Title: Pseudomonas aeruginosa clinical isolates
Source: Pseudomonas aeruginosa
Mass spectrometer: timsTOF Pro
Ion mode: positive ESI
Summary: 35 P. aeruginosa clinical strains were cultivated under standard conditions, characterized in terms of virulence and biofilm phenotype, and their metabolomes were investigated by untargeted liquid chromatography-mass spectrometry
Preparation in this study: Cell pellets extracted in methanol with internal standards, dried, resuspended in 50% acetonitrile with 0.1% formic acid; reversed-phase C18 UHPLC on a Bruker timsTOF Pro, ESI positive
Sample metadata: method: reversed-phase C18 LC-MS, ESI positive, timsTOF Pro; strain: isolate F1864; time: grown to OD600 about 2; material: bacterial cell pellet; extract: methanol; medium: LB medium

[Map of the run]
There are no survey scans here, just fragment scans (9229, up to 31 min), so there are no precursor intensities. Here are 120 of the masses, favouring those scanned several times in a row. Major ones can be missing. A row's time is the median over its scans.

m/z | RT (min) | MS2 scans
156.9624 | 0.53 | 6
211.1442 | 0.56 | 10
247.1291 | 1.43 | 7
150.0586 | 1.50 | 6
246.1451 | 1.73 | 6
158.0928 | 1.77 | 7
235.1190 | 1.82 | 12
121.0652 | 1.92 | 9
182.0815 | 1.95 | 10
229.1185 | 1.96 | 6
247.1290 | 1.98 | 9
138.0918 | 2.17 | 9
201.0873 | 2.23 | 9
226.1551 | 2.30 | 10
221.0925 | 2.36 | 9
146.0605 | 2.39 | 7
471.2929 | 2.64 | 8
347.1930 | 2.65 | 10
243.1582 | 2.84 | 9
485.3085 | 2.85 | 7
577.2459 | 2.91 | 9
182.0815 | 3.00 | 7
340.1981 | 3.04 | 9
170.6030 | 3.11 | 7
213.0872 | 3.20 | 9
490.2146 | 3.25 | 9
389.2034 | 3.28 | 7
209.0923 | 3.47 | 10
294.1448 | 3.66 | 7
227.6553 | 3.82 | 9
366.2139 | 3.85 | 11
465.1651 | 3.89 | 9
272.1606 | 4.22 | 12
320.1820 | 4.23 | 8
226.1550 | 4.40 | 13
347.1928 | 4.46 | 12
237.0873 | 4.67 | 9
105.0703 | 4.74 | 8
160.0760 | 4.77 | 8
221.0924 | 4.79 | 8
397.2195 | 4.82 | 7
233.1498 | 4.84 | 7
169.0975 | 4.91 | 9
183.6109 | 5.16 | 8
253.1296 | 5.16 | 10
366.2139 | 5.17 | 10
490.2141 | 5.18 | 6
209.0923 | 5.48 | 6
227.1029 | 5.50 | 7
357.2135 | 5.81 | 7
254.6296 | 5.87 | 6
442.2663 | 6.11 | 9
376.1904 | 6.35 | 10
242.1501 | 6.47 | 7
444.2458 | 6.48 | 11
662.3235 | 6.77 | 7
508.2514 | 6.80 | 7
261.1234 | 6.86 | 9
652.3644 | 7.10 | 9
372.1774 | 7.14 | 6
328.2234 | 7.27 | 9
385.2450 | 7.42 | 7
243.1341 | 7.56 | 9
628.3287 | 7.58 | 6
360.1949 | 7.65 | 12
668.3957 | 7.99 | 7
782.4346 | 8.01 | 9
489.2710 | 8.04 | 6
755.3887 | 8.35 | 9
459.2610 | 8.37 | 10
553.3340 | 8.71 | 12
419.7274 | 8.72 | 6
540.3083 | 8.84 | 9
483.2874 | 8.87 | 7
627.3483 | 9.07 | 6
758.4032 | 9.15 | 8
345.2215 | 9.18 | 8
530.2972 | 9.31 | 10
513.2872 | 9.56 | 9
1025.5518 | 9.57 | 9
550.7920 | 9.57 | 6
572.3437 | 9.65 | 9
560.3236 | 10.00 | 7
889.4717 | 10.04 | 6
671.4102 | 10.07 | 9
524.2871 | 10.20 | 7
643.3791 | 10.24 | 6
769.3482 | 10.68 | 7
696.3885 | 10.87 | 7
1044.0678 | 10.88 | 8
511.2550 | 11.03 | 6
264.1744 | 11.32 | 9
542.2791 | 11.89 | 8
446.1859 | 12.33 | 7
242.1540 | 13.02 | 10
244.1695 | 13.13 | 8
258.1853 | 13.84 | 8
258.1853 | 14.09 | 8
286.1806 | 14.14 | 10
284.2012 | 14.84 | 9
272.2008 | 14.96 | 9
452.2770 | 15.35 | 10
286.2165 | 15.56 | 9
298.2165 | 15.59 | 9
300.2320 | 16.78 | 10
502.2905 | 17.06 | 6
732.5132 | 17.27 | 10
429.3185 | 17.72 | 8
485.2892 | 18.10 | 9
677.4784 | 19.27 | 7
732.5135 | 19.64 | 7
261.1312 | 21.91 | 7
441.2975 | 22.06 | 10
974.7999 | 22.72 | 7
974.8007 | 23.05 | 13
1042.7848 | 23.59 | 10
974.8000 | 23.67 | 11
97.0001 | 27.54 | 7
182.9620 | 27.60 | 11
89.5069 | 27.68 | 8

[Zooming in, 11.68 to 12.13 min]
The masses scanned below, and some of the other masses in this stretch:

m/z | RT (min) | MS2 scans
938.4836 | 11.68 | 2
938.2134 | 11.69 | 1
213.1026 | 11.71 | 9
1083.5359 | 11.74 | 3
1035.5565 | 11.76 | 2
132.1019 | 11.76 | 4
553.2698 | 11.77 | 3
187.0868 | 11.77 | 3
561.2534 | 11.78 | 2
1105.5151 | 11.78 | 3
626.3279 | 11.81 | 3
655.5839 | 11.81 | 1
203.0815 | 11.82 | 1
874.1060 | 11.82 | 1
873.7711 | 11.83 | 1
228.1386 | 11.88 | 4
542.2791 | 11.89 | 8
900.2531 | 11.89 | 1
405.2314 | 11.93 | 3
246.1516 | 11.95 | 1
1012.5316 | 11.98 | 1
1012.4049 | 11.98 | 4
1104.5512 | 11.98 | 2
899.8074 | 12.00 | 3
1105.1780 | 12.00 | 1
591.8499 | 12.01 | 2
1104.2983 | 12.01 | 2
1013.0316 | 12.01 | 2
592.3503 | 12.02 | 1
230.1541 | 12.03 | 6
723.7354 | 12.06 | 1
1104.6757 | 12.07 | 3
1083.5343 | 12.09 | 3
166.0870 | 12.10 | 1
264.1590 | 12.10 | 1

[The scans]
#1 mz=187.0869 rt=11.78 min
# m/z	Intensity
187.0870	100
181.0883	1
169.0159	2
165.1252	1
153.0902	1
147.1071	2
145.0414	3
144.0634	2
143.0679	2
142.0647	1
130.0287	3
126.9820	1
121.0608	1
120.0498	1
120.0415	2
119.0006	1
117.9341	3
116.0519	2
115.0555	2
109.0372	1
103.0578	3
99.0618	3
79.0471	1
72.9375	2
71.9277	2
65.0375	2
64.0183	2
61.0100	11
Tentative composition C11H11N2O+. A better scan would help confirm this.

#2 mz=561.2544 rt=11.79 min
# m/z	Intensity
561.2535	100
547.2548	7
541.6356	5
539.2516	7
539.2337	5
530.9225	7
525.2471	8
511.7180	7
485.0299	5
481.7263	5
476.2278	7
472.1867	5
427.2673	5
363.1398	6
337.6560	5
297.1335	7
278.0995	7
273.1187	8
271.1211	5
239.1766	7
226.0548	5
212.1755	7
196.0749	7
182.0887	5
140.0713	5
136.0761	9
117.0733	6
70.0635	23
Fragments with one fitting formula: 140.0713 C7H10NO2+, 136.0761 C8H10NO+. Possible markers: 136.0761 (tyrosine immonium).

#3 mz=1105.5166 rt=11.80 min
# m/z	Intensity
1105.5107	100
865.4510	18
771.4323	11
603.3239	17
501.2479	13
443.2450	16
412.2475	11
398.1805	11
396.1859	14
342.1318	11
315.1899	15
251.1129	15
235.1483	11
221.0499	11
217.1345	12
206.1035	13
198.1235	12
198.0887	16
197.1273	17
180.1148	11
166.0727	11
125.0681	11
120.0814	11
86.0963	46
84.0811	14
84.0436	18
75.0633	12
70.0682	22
Fragments with one fitting formula: 120.0814 C8H10N+, 86.0963 C5H12N+, 84.0811 C5H10N+. Possible markers: 120.0814 (phenylalanine immonium), 86.0963 (leucine or isoleucine immonium), 84.0811 (lysine or pipecolate immonium).

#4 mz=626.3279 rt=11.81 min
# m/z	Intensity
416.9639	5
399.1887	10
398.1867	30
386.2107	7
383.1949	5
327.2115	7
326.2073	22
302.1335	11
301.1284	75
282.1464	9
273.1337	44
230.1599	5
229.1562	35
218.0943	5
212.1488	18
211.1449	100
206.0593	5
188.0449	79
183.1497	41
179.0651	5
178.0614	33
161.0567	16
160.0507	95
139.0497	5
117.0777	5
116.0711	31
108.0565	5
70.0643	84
Ion C31H44N7O7+, likely [M+H]+ of C31H43N7O7; structure open. A better scan would help confirm this.
Assigned peaks: 70.0643 = C4H8N+ | 108.0565 = C5H6N3+ | 116.0711 = C5H10NO2+ | 139.0497 = C6H7N2O2+ | 160.0507 = C8H6N3O+ | 178.0614 = C8H8N3O2+ | 183.1497 = C10H19N2O+ | 188.0449 = C9H6N3O2+ | 211.1449 = C11H19N2O2+ | 229.1562 = C11H21N2O3+ | 301.1284 = C14H21O7+ | 326.2073 = C16H28N3O4+

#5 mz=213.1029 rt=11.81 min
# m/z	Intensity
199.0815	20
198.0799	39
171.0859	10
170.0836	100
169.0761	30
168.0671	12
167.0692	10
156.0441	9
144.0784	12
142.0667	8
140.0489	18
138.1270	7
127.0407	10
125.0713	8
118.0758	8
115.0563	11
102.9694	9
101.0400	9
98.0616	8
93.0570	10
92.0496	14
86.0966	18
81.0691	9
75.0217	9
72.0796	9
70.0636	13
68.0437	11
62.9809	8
[M+H]+ of C13H12N2O; a weak lead is Harmine, COc1ccc2c(c1)[nH]c1c(C)nccc12 or something close to it.
Assigned peaks: 81.0691 = C6H9+ | 92.0496 = C6H6N+ | 93.0570 = C6H7N+• | 125.0713 = C6H9N2O+ (C7H4 lost) | 140.0489 = C10H6N+ (C3H7NO lost) | 156.0441 = C10H6NO+ (C3H7N lost) | 169.0761 = C11H9N2+ (C2H4O lost) | 170.0836 = C11H10N2+• | 198.0799 = C12H10N2O+•
Chance of each structure for C13H12N2O [M+H]+: 0.25 Harmine, COc1ccc2c(c1)[nH]c1c(C)nccc12 | 0.09 6-Methoxyharman, COc1ccc2[nH]c3c(C)nccc3c2c1 | 0.66 something else

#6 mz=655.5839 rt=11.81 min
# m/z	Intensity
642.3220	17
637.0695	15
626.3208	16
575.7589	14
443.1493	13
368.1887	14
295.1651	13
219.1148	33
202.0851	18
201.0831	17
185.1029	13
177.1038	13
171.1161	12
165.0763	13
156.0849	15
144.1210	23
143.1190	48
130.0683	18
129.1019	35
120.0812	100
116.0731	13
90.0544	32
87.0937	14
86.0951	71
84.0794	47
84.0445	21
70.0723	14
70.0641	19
Fragments with one fitting formula: 120.0812 C8H10N+, 90.0544 C3H8NO2+, 84.0445 C4H6NO+. Possible markers: 120.0812 (phenylalanine immonium), 84.0445 (glutamate or glutamine fragment).

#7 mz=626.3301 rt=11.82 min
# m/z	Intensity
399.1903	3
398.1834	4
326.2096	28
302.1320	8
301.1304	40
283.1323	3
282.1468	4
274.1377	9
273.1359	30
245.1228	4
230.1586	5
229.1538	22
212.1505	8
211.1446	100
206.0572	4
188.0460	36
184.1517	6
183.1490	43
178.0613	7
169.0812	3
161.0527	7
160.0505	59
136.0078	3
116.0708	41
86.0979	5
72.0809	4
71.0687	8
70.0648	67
Ion C31H44N7O7+, likely [M+H]+ of C31H43N7O7; structure open. A better scan would help confirm this.
Assigned peaks: 70.0648 = C4H8N+ | 72.0809 = C4H10N+ | 116.0708 = C5H10NO2+ | 160.0505 = C8H6N3O+ | 178.0613 = C8H8N3O2+ | 183.1490 = C10H19N2O+ | 188.0460 = C9H6N3O2+ | 206.0572 = C9H8N3O3+ | 211.1446 = C11H19N2O2+ | 273.1359 = C14H17N4O2+ | 282.1468 = C14H16N7+ | 301.1304 = C15H17N4O3+ | 398.1834 = C20H24N5O4+

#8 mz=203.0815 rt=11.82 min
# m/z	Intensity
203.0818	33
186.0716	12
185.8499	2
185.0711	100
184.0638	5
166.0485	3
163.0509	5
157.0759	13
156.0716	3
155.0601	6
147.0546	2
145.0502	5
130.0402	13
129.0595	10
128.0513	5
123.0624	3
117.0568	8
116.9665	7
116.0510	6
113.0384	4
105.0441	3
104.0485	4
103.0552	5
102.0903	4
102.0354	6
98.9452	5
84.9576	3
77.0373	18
[M+H]+ of C11H10N2O2, probably Vasicinone, O=c1c2ccccc2nc2n1CCC2O. Likely class: Diazanaphthalenes. A better scan would help confirm this.
Assigned peaks: 103.0552 = C8H7+ | 113.0384 = C9H5+ (C2H6N2O2 lost) | 155.0601 = C10H7N2+ (CH4O2 lost) | 157.0759 = C10H9N2+ (CH2O2 lost) | 163.0509 = C8H7N2O2+ (C3H4 lost) | 185.0711 = C11H9N2O+ (H2O lost) | 203.0818 = precursor
Chance of each structure for C11H10N2O2 [M+H]+: 0.83 Vasicinone, O=c1c2ccccc2nc2n1CCC2O | 0.17 something else

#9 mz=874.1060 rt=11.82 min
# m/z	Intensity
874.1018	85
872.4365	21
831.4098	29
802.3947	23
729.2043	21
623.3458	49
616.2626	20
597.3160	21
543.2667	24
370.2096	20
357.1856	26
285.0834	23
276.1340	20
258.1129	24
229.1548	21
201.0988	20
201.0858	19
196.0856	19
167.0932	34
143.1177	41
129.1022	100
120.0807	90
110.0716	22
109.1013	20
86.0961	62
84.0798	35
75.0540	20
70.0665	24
Fragments with one fitting formula: 120.0807 C8H10N+, 109.1013 C8H13+, 86.0961 C5H12N+. Possible markers: 120.0807 (phenylalanine immonium), 86.0961 (leucine or isoleucine immonium).

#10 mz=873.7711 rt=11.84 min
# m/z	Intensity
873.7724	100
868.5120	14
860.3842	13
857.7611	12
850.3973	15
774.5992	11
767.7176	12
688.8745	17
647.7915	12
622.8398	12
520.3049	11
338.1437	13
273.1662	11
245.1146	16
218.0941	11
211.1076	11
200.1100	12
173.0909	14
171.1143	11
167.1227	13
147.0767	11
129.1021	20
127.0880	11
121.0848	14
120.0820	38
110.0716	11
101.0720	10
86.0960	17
Fragments with one fitting formula: 147.0767 C5H11N2O3+, 86.0960 C5H12N+. Possible markers: 86.0960 (leucine or isoleucine immonium).

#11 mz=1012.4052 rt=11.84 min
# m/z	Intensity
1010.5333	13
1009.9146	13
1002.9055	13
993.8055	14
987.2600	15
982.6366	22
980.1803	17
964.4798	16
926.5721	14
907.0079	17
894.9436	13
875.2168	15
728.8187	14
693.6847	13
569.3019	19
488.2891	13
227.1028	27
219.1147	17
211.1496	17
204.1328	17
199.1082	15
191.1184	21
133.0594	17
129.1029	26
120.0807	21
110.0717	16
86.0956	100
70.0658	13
Fragments with one fitting formula: 129.1029 C6H13N2O+, 120.0807 C8H10N+, 70.0658 C4H8N+. Possible markers: 120.0807 (phenylalanine immonium).

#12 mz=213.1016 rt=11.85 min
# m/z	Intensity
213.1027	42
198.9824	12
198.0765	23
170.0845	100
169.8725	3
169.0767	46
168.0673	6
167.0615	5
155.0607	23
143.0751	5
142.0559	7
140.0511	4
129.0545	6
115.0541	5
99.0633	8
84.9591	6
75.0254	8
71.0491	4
Ion C13H13N2O+, likely [M+H]+ of C13H12N2O; structure open. A better scan would help confirm this.
Assigned peaks: 71.0491 = C4H7O+ | 115.0541 = C9H7+ (C4H6N2O lost) | 155.0607 = C10H7N2+ (C3H6O lost) | 167.0615 = C11H7N2+ (C2H6O lost) | 169.0767 = C11H9N2+ (C2H4O lost) | 170.0845 = C11H10N2+• | 213.1027 = precursor
Chance of each structure for C13H12N2O [M+H]+: 0.39 Harmine, COc1ccc2c(c1)[nH]c1c(C)nccc12 | 0.09 6-Methoxyharman, COc1ccc2[nH]c3c(C)nccc3c2c1 | 0.52 something else

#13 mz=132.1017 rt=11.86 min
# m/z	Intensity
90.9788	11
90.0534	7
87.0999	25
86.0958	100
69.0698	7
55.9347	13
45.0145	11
[M+H]+ of C6H13NO2; probably Isoleucine, CCC(C)C(N)C(=O)O or a near isomer. Likely class: Carboxylic acids and derivatives. A better scan would help confirm this.
Assigned peaks: 69.0698 = C5H9+ (CH5NO2 lost) | 86.0958 = C5H12N+ (CH2O2 lost)

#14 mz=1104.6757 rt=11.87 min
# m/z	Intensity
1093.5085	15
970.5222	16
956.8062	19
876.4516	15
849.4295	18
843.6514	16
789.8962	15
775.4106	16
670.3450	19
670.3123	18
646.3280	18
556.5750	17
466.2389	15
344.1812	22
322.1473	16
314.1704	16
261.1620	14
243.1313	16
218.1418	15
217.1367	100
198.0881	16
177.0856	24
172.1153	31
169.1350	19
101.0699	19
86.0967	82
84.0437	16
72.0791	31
Fragments with one fitting formula: 86.0967 C5H12N+, 84.0437 C4H6NO+. Possible markers: 86.0967 (leucine or isoleucine immonium), 84.0437 (glutamate or glutamine fragment).

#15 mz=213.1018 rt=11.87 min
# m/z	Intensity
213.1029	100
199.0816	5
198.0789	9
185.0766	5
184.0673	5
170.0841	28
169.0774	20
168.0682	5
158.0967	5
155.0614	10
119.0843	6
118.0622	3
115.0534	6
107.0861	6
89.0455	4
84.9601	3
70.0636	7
Ion C13H13N2O+, likely [M+H]+ of C13H12N2O; structure open.

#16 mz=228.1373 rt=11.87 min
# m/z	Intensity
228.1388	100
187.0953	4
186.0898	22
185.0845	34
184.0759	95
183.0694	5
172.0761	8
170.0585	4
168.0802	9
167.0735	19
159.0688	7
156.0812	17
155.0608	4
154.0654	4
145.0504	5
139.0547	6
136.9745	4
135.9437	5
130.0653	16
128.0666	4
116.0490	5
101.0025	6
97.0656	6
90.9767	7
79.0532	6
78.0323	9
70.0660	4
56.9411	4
Losses from the precursor: C3H6 to 186.0898. Ranked ion formulas (unconfirmed): C15H18NO+, score 0.53. The first would be C15H17NO as [M+H]+. Under C15H18NO+: peaks explained: 184.0759 C12H10NO+, 172.0761 C11H10NO+, 168.0802 C12H10N+, 156.0812 C11H10N+, 139.0547 C11H7+, 130.0653 C9H8N+, 116.0490 C8H6N+, 97.0656 C6H9O+, 70.0660 C4H8N+.

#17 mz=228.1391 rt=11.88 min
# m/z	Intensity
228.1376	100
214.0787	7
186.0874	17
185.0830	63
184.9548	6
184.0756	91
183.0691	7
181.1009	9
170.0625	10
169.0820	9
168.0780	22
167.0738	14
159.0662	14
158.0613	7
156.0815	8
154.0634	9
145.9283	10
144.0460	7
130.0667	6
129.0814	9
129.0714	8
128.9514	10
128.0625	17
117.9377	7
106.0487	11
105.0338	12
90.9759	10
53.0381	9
Ranked ion formulas (unconfirmed): C15H18NO+, score 0.88. The first would be C15H17NO as [M+H]+. Under C15H18NO+: peaks explained: 184.0756 C12H10NO+, 181.1009 C14H13+, 158.0613 C10H8NO+, 156.0815 C11H10N+, 105.0338 C7H5O+, 53.0381 C4H5+.

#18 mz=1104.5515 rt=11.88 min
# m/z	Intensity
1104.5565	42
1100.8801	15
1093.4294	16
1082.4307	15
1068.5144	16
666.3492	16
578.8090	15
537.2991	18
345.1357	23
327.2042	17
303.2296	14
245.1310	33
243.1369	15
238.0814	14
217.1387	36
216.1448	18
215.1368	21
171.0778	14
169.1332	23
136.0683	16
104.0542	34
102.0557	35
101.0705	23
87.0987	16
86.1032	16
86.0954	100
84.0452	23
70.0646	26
Fragments with one fitting formula: 102.0557 C4H8NO2+, 101.0705 C4H9N2O+, 84.0452 C4H6NO+, 70.0646 C4H8N+. Possible markers: 84.0452 (glutamate or glutamine fragment), 70.0646 (proline immonium).

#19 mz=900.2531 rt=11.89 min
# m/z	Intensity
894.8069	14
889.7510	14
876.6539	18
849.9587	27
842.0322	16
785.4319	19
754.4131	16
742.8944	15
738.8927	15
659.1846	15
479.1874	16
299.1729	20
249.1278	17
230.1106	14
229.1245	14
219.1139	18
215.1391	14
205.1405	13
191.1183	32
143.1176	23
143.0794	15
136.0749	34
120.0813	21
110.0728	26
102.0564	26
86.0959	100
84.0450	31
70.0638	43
Fragments with one fitting formula: 120.0813 C8H10N+, 86.0959 C5H12N+, 84.0450 C4H6NO+. Possible markers: 120.0813 (phenylalanine immonium), 86.0959 (leucine or isoleucine immonium), 84.0450 (glutamate or glutamine fragment).

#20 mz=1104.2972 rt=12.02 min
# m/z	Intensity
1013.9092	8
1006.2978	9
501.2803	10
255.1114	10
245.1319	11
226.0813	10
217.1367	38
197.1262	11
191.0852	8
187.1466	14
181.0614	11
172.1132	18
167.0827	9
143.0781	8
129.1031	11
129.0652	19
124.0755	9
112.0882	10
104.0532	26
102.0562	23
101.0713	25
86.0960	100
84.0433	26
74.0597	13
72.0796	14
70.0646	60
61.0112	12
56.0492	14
Fragments with one fitting formula: 172.1132 C12H14N+, 129.1031 C6H13N2O+, 101.0713 C4H9N2O+, 86.0960 C5H12N+, 74.0597 C3H8NO+, 70.0646 C4H8N+, 56.0492 C3H6N+. Possible markers: 86.0960 (leucine or isoleucine immonium), 70.0646 (proline immonium).

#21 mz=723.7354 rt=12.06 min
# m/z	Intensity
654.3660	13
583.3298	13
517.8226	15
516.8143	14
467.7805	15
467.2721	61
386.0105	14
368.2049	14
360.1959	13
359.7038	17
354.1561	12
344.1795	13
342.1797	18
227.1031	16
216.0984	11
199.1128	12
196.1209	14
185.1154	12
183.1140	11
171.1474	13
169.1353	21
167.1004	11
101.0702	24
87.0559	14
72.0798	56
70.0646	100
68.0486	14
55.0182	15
Fragments with one fitting formula: 87.0559 C3H7N2O+, 70.0646 C4H8N+, 55.0182 C3H3O+. Possible markers: 70.0646 (proline immonium).

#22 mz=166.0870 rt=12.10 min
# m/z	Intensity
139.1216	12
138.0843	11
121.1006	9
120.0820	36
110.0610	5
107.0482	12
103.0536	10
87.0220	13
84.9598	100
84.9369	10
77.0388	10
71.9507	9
Tentative composition C9H12NO2+. A better scan would help confirm this. Much of the strong signal is not assigned to this ion.

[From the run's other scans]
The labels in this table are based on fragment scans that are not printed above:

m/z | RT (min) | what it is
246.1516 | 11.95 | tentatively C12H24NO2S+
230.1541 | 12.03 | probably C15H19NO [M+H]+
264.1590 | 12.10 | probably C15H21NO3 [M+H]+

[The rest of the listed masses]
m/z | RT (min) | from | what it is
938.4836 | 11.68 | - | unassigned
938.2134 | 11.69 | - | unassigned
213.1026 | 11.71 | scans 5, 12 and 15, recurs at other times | tentatively Harmine or an isomer, C13H12N2O [M+H]+ (perhaps background, or a peak's tail)
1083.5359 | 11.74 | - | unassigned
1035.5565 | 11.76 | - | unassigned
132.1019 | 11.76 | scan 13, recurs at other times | likely Isoleucine or an isomer, C6H13NO2 [M+H]+ (perhaps background, or a peak's tail)
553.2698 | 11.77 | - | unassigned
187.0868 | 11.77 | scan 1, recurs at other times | tentatively C11H11N2O+ (perhaps background, or a peak's tail)
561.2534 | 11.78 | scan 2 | unassigned
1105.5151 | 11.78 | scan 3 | unassigned
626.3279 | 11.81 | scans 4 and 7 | probably C31H43N7O7 [M+H]+
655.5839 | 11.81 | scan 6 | unassigned
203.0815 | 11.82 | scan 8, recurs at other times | likely Vasicinone, C11H10N2O2 [M+H]+ (perhaps background, or a peak's tail)
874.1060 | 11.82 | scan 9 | unassigned
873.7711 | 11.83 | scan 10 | unassigned
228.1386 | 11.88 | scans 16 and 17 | unassigned
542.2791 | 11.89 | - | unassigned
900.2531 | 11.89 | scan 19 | unassigned
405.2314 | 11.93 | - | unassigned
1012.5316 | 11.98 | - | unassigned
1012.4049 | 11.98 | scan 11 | unassigned
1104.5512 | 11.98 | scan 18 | unassigned
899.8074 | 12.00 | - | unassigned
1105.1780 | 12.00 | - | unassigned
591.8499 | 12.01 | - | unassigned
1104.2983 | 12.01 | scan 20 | unassigned
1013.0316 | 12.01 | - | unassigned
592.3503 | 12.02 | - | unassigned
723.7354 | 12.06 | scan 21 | unassigned
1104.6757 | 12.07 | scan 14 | unassigned
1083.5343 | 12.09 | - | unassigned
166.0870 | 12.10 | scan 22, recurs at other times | tentatively C9H12NO2+ (the spectrum may be mixed) (perhaps background, or a peak's tail)